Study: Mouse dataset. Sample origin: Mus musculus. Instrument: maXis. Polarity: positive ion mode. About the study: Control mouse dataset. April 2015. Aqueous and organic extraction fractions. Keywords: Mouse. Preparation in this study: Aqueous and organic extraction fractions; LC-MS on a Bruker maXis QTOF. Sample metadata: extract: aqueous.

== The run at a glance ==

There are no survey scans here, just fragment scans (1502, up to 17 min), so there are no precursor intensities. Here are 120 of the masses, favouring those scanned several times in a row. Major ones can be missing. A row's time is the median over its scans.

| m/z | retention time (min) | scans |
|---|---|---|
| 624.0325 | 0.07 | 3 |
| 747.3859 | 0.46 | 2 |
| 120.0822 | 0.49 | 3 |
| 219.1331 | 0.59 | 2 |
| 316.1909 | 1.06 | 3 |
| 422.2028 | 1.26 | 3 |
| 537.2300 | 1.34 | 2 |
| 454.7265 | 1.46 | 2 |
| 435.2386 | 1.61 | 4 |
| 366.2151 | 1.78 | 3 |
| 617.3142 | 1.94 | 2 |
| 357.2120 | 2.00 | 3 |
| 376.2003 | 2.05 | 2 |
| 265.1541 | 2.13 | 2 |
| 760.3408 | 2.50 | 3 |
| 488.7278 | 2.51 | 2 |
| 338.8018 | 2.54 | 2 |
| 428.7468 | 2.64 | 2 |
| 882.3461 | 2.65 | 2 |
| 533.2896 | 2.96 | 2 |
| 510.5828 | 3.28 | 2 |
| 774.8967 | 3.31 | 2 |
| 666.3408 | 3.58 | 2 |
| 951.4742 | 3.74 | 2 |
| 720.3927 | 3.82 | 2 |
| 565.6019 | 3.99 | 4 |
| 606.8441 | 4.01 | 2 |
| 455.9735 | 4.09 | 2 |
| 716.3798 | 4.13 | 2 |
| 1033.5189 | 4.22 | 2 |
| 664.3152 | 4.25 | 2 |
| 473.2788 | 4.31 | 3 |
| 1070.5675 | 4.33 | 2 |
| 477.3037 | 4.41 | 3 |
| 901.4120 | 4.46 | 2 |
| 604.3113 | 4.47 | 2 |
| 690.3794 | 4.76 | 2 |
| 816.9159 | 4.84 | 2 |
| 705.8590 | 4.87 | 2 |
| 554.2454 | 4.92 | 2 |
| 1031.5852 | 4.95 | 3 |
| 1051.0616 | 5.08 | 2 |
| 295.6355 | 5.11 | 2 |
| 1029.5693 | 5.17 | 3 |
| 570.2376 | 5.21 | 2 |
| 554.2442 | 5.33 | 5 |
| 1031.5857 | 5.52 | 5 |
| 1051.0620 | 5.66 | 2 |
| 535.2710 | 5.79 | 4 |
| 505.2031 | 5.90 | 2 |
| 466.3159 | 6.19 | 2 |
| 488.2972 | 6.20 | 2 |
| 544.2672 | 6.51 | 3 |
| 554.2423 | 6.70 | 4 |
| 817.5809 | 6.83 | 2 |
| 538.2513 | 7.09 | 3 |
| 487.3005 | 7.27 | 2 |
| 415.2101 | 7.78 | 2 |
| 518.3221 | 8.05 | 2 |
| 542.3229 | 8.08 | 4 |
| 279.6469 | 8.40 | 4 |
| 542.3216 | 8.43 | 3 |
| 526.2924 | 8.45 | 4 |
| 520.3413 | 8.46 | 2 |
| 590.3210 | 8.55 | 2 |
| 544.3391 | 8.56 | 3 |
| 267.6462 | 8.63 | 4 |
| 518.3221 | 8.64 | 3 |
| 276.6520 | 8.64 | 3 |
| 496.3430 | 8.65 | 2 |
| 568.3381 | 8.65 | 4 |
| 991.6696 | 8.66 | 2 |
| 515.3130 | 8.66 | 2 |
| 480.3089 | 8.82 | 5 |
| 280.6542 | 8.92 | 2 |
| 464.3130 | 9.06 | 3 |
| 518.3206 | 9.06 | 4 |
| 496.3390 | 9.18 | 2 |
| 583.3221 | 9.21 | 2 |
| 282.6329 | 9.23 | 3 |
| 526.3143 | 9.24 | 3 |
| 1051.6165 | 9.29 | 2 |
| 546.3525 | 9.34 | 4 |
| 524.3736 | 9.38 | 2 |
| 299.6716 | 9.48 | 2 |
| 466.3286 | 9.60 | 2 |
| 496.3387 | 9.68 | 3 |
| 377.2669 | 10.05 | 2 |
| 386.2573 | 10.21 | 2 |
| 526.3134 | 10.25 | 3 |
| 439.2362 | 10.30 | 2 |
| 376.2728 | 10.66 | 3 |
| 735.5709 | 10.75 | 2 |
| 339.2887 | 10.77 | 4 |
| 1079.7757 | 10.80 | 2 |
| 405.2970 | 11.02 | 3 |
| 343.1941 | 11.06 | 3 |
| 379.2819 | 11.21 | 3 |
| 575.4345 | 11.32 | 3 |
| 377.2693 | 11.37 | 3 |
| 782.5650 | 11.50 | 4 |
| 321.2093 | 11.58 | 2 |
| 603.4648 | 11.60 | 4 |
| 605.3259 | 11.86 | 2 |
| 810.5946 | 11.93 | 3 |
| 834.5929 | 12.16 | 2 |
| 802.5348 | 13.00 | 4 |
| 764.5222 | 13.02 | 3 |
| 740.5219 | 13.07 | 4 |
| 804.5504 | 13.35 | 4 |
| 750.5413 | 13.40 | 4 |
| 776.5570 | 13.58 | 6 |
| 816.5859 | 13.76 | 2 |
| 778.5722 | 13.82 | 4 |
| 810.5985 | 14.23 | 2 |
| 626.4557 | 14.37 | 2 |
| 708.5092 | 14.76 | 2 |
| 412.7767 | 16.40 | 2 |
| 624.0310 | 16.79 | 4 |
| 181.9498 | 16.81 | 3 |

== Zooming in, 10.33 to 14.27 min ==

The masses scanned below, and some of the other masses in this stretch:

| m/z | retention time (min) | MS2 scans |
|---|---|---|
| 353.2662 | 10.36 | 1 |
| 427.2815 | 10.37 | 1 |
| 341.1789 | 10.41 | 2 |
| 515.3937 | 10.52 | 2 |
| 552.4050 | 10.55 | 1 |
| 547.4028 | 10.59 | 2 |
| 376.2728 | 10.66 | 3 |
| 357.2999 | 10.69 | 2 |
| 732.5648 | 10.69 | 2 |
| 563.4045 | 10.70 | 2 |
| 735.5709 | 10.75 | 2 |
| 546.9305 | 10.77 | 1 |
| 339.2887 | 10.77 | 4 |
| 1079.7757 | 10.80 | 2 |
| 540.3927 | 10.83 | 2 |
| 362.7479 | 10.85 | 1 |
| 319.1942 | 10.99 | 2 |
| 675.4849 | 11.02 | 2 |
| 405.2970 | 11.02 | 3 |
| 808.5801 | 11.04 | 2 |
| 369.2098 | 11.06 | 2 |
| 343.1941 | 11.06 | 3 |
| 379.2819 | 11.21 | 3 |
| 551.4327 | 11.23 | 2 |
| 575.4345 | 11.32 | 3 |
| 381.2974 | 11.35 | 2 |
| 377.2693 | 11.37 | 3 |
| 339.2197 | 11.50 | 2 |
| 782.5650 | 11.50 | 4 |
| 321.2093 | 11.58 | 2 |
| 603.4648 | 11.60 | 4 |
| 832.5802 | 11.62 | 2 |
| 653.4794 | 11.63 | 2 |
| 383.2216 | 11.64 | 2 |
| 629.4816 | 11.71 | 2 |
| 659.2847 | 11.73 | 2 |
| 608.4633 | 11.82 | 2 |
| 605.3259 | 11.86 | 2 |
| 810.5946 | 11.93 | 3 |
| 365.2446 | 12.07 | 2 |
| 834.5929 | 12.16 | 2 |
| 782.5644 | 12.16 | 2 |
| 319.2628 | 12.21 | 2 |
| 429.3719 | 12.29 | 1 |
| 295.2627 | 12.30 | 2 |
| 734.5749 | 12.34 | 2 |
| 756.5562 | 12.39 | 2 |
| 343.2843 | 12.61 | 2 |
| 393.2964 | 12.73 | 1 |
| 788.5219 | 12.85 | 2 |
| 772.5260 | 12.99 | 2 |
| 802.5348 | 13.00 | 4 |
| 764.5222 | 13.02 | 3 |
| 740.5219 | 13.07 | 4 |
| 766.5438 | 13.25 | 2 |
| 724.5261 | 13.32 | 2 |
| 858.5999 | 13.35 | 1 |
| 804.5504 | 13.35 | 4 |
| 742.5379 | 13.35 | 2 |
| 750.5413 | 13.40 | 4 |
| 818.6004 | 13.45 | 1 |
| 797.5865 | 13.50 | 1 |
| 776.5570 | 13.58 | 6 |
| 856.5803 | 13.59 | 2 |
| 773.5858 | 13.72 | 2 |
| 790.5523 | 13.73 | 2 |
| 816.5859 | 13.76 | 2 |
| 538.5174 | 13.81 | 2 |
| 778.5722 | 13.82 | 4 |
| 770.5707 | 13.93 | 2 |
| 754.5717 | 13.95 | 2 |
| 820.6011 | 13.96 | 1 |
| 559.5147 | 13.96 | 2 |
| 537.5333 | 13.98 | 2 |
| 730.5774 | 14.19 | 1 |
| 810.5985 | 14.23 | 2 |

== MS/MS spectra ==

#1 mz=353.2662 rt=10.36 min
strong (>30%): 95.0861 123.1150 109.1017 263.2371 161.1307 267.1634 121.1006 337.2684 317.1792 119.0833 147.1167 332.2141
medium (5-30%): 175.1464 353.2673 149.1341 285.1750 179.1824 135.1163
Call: By mass alone: 147.1167 C11H15+, 109.1017 C8H13+, 95.0861 C7H11+. No confident formula. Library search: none.

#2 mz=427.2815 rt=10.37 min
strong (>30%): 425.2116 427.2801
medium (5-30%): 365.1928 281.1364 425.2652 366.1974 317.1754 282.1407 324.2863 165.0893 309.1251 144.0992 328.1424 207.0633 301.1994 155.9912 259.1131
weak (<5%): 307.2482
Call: Best ion formula, uncertain: C25H40NaO4+. Another ion of the same compound would help confirm this. Some main peaks are unassigned, so the spectrum may be mixed.

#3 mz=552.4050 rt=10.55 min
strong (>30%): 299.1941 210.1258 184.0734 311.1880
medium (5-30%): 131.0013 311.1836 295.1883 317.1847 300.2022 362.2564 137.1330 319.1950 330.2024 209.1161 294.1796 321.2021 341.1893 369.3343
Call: Tentatively the lipid LPC 20:0 (C28H58NO7P, [M+H]+). This scan alone may not settle the call.
Peak assignments:
m/z 369.3343 C23H45O3+
m/z 330.2024 C13H33NO6P+
m/z 295.1883 C17H27O4+
m/z 209.1161 C12H17O3+
m/z 184.0734 C5H15NO4P+
m/z 137.1330 C10H17+

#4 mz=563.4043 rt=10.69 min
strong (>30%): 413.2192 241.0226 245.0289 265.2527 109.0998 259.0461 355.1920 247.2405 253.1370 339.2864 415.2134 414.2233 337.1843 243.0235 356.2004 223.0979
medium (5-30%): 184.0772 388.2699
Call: No confident formula. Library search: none.

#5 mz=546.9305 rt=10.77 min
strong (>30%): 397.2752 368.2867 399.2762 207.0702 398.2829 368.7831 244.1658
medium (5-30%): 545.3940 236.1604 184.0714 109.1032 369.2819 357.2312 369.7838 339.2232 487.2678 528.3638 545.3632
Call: No confident formula. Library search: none.

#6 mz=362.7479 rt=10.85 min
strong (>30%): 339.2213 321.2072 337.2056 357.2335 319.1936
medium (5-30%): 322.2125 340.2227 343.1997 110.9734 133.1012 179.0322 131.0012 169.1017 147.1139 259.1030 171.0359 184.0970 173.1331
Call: By mass alone: 133.1012 C10H13+. No confident formula. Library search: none.

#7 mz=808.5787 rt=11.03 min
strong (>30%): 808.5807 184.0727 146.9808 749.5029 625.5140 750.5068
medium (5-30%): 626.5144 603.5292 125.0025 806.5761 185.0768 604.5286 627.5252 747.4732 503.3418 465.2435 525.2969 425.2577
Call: Tentatively the lipid PC 38:5 (C46H82NO8P, [M+H]+). This scan alone may not settle the call.
Peak assignments:
m/z 750.5068 C42H73NO8P+
m/z 604.5286 C38H70NO4+
m/z 525.2969 C28H46O7P+
m/z 465.2435 C25H38O6P+
m/z 184.0727 C5H15NO4P+

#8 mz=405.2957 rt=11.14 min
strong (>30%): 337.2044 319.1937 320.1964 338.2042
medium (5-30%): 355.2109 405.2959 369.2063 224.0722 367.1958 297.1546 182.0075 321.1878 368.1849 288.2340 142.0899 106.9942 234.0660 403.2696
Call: No confident formula. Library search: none.

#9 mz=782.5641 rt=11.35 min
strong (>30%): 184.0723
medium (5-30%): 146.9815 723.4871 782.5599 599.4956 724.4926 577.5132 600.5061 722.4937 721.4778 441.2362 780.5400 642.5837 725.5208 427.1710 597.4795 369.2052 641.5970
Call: Best ion formula, uncertain: C42H82NNaO8P+. Likely class: Glycerophospholipids.
Peak assignments:
m/z 782.5599 C42H82NNaO8P+ (precursor)
m/z 724.4926 C38H72NNaO8P+
m/z 723.4871 C39H73NaO8P+
m/z 641.5970 C40H82O3P+
m/z 441.2362 C21H39NaO6P+
m/z 146.9815 C2H5NaO4P+

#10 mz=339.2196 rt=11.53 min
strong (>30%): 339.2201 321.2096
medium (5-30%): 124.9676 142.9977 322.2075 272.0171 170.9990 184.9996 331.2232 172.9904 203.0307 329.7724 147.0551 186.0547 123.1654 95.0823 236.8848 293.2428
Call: Precursor loses H2O to 321.2096. By mass alone: 142.9977 C5H3O5+. No confident formula. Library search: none.

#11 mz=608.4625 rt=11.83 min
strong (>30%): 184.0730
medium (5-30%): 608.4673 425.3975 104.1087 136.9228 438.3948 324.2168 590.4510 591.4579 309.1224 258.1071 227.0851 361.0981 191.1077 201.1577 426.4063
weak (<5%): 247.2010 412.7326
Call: Likely formula C32H66NO7P ([M+H]+, ion C32H67NO7P+). Likely class: Glycerophospholipids.
Peak assignments:
m/z 608.4673 C32H67NO7P+ (precursor)
m/z 590.4510 C32H65NO6P+
m/z 438.3948 C27H52NO3+
m/z 425.3975 C27H53O3+
m/z 324.2168 C18H30NO4+
m/z 191.1077 C12H15O2+
m/z 184.0730 C5H15NO4P+

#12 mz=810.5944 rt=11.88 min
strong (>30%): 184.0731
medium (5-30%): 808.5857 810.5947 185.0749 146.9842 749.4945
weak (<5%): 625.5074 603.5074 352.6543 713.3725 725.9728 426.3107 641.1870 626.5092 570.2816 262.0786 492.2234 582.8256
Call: Likely the lipid PC 38:4 (C46H84NO8P, [M+H]+).
Peak assignments:
m/z 810.5947 C46H85NO8P+ (precursor)
m/z 603.5074 C35H72O5P+
m/z 184.0731 C5H15NO4P+
m/z 146.9842 C4H4O4P+

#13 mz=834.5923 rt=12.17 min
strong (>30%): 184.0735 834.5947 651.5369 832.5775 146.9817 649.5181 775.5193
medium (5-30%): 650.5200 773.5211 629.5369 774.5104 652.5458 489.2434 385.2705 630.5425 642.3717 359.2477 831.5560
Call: Tentatively the lipid PC 40:6 (C48H84NO8P, [M+H]+). This scan alone may not settle the call.
Peak assignments:
m/z 834.5947 C48H85NO8P+ (precursor)
m/z 184.0735 C5H15NO4P+

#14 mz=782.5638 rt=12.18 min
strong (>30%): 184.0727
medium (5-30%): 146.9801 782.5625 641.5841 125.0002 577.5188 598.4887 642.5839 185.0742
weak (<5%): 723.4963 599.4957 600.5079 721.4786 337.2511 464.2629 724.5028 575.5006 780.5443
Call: Best ion formula, uncertain: C42H82NNaO8P+. Likely class: Glycerophospholipids.
Peak assignments:
m/z 782.5625 C42H82NNaO8P+ (precursor)
m/z 723.4963 C39H73NaO8P+
m/z 641.5841 C41H78NaO3+
m/z 598.4887 C33H70NNaO4P+

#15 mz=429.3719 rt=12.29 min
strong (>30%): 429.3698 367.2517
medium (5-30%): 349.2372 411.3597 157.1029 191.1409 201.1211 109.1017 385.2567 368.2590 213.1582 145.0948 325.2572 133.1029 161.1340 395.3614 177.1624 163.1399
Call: Best ion formula, uncertain: C29H49O2+. Some main peaks are unassigned, so the spectrum may be mixed.

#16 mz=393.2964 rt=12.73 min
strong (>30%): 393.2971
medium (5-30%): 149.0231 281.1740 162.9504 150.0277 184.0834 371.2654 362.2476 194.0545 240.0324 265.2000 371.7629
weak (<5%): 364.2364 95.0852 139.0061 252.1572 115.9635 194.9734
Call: Best ion formula, uncertain: C22H42NaO4+. The call may need more than this one scan.

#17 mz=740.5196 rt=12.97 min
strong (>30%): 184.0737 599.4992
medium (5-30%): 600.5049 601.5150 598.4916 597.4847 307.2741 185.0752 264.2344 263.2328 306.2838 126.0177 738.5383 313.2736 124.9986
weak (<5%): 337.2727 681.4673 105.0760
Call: The ion is C41H75NO8P+. Likely class: Glycerophospholipids. This scan alone may not settle the call.
Peak assignments:
m/z 599.4992 C39H67O4+
m/z 598.4916 C35H69NO4P+
m/z 337.2727 C21H37O3+
m/z 313.2736 C19H37O3+
m/z 264.2344 C17H30NO+
m/z 184.0737 C5H15NO4P+
m/z 126.0177 C5H4NO3+
m/z 124.9986 C2H6O4P+

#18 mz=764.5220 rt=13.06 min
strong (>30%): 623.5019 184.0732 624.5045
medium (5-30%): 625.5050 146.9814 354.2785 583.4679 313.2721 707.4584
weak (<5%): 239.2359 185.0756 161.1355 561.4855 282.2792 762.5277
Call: The ion is C43H75NO8P+. Likely class: Glycerophospholipids.
Peak assignments:
m/z 707.4584 C40H68O8P+
m/z 313.2721 C19H37O3+
m/z 239.2359 C16H31O+
m/z 184.0732 C5H15NO4P+

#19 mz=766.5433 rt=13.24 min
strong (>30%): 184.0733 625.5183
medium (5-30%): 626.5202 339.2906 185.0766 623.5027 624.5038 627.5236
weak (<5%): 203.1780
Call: Best ion formula, uncertain: C43H77NO8P+. This scan alone may not settle the call.
Peak assignments:
m/z 625.5183 C41H69O4+
m/z 339.2906 C21H39O3+
m/z 184.0733 C5H15NO4P+

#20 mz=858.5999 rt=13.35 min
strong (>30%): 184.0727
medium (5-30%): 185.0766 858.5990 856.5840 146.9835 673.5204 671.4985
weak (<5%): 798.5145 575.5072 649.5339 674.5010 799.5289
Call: Likely formula C50H84NO8P ([M+H]+, ion C50H85NO8P+). Likely class: Glycerophospholipids.
Peak assignments:
m/z 858.5990 C50H85NO8P+ (precursor)
m/z 671.4985 C38H72O7P+
m/z 184.0727 C5H15NO4P+
m/z 146.9835 C4H4O4P+

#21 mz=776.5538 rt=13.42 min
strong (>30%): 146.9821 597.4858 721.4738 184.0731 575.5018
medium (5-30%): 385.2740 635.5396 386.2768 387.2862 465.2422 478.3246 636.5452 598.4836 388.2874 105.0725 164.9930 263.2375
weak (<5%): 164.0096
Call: Best ion formula, uncertain: C45H79NO7P+.
Peak assignments:
m/z 636.5452 C39H75NO3P+
m/z 635.5396 C43H71O3+
m/z 575.5018 C37H67O4+
m/z 478.3246 C24H49NO6P+
m/z 465.2422 C25H38O6P+
m/z 388.2874 C24H38NO3+
m/z 387.2862 C25H39O3+
m/z 263.2375 C18H31O+
m/z 184.0731 C5H15NO4P+
m/z 164.0096 C4H7NO4P+

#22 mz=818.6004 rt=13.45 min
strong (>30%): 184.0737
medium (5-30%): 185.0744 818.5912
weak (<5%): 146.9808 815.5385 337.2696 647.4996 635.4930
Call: Tentatively the lipid PC O-40:7 (C48H84NO7P, [M+H]+).
Peak assignments:
m/z 184.0737 C5H15NO4P+

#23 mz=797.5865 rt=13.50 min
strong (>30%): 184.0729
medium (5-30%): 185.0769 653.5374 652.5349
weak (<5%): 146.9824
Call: Best ion formula, uncertain: C45H83NO8P+.

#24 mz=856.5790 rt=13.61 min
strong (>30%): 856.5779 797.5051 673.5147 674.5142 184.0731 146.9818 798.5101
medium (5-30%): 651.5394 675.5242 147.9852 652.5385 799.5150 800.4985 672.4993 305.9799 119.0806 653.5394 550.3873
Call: Tentatively the lipid PC 40:6 (C48H84NO8P, [M+Na]+).
Peak assignments:
m/z 856.5779 C48H84NNaO8P+ (precursor)
m/z 798.5101 C44H74NNaO8P+
m/z 797.5051 C45H75NaO8P+
m/z 146.9818 C2H5NaO4P+

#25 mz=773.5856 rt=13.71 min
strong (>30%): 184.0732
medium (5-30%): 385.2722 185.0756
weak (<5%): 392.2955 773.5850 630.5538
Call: Best ion formula, uncertain: C43H83NO8P+.

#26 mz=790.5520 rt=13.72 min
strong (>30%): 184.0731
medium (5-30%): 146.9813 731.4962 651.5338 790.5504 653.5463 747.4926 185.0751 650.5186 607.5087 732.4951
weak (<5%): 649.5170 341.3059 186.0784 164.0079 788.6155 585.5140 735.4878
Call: Tentatively the lipid PC 34:2;O2 (C42H80NO10P, [M+H]+). This scan alone may not settle the call.
Peak assignments:
m/z 790.5504 C42H81NO10P+ (precursor)
m/z 653.5463 C36H78O7P+
m/z 651.5338 C36H76O7P+
m/z 649.5170 C36H74O7P+
m/z 341.3059 C21H41O3+
m/z 184.0731 C5H15NO4P+

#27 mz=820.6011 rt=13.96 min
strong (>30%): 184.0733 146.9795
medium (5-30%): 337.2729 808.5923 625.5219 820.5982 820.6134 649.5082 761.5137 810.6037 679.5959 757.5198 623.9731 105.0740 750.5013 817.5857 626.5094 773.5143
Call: Likely the lipid PC 36:1;O2 (C44H86NO10P, [M+H]+).
Peak assignments:
m/z 820.6134 C44H87NO10P+ (precursor)
m/z 820.5982 C44H87NO10P+ (precursor)
m/z 679.5959 C39H84O6P+
m/z 626.5094 C33H73NO7P+
m/z 337.2729 C21H37O3+
m/z 184.0733 C5H15NO4P+

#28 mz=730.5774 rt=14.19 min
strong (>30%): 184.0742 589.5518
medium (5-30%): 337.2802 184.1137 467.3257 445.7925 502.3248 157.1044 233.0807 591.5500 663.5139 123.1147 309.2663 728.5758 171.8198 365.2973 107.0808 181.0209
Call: Best ion formula, uncertain: C41H81NO7P+. This scan alone may not settle the call.

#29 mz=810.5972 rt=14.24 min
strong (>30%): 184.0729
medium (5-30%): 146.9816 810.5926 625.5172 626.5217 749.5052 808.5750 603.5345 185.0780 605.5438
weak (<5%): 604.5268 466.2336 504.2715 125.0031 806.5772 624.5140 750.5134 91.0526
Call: Likely formula C46H84NO8P ([M+H]+, ion C46H85NO8P+). Likely class: Glycerophospholipids. This scan alone may not settle the call.
Peak assignments:
m/z 810.5926 C46H85NO8P+ (precursor)
m/z 626.5217 C37H73NO4P+
m/z 603.5345 C39H71O4+
m/z 184.0729 C5H15NO4P+

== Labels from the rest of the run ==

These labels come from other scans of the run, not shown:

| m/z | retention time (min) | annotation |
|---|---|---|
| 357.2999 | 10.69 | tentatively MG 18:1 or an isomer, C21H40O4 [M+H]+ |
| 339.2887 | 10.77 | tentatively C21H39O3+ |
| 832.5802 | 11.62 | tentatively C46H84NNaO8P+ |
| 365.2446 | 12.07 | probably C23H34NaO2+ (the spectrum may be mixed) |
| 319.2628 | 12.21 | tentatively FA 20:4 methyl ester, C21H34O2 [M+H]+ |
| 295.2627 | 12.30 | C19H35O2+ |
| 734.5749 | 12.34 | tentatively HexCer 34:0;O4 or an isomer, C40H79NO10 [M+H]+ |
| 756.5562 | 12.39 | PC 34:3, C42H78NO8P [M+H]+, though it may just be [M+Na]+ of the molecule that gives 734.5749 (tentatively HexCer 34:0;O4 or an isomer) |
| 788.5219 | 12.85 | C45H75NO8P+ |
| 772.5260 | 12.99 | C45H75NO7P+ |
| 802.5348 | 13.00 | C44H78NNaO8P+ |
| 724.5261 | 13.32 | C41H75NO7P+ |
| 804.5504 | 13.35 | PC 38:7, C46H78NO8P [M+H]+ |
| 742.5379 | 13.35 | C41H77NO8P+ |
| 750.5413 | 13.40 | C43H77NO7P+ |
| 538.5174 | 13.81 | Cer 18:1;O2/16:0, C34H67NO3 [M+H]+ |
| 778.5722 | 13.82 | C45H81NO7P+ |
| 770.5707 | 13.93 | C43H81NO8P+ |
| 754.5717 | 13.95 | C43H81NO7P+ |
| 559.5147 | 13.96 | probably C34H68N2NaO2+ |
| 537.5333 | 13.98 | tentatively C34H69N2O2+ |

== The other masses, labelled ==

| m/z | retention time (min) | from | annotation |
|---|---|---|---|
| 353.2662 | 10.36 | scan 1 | unassigned |
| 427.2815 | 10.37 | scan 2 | tentatively C25H40NaO4+ (the spectrum may be mixed) |
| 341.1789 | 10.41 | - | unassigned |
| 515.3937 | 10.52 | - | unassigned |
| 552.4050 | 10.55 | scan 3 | tentatively LPC 20:0, C28H58NO7P [M+H]+ |
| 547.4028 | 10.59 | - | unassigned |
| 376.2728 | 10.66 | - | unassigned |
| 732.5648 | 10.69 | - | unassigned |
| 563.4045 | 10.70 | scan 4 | unassigned |
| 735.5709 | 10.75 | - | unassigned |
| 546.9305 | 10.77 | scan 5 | unassigned |
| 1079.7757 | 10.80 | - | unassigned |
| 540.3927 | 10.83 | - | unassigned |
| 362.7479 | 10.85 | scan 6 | unassigned |
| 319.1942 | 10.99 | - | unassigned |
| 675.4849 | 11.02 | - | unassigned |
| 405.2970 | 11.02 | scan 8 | unassigned |
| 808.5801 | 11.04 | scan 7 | tentatively PC 38:5, C46H82NO8P [M+H]+ |
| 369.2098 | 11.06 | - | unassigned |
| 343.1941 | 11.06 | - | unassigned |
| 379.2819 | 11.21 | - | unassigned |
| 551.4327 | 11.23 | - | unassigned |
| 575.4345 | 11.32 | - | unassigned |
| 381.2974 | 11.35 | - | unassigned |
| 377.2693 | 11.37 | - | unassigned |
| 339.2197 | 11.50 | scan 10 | unassigned |
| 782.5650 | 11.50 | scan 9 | tentatively C42H82NNaO8P+ |
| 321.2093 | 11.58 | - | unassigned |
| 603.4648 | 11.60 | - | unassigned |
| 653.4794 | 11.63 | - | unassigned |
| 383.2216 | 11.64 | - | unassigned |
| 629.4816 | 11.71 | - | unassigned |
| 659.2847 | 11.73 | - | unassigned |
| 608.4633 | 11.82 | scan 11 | probably C32H66NO7P [M+H]+ |
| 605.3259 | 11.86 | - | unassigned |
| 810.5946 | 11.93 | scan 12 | likely PC 38:4, C46H84NO8P [M+H]+ |
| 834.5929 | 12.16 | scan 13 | tentatively PC 40:6, C48H84NO8P [M+H]+ |
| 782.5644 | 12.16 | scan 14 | tentatively C42H82NNaO8P+ |
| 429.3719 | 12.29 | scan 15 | tentatively C29H49O2+ (the spectrum may be mixed) |
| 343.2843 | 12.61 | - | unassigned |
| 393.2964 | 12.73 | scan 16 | tentatively C22H42NaO4+ |
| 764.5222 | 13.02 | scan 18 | C43H75NO8P+ |
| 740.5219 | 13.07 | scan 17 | probably C41H75NO8P+ |
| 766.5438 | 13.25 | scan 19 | tentatively C43H77NO8P+ |
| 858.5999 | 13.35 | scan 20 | probably C50H84NO8P [M+H]+ |
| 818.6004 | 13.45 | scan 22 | tentatively PC O-40:7, C48H84NO7P [M+H]+ |
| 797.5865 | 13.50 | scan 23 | perhaps an isotope peak of C45H83NO8P+ |
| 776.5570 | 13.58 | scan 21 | tentatively C45H79NO7P+ |
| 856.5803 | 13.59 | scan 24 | tentatively PC 40:6, C48H84NO8P [M+Na]+ |
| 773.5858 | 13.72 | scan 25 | perhaps an isotope peak of C43H83NO8P+ |
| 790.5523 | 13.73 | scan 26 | tentatively PC 34:2;O2, C42H80NO10P [M+H]+ |
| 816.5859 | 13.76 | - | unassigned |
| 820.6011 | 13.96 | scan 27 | likely PC 36:1;O2, C44H86NO10P [M+H]+ |
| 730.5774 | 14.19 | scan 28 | tentatively C41H81NO7P+ |
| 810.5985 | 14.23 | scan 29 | probably C46H84NO8P [M+H]+ |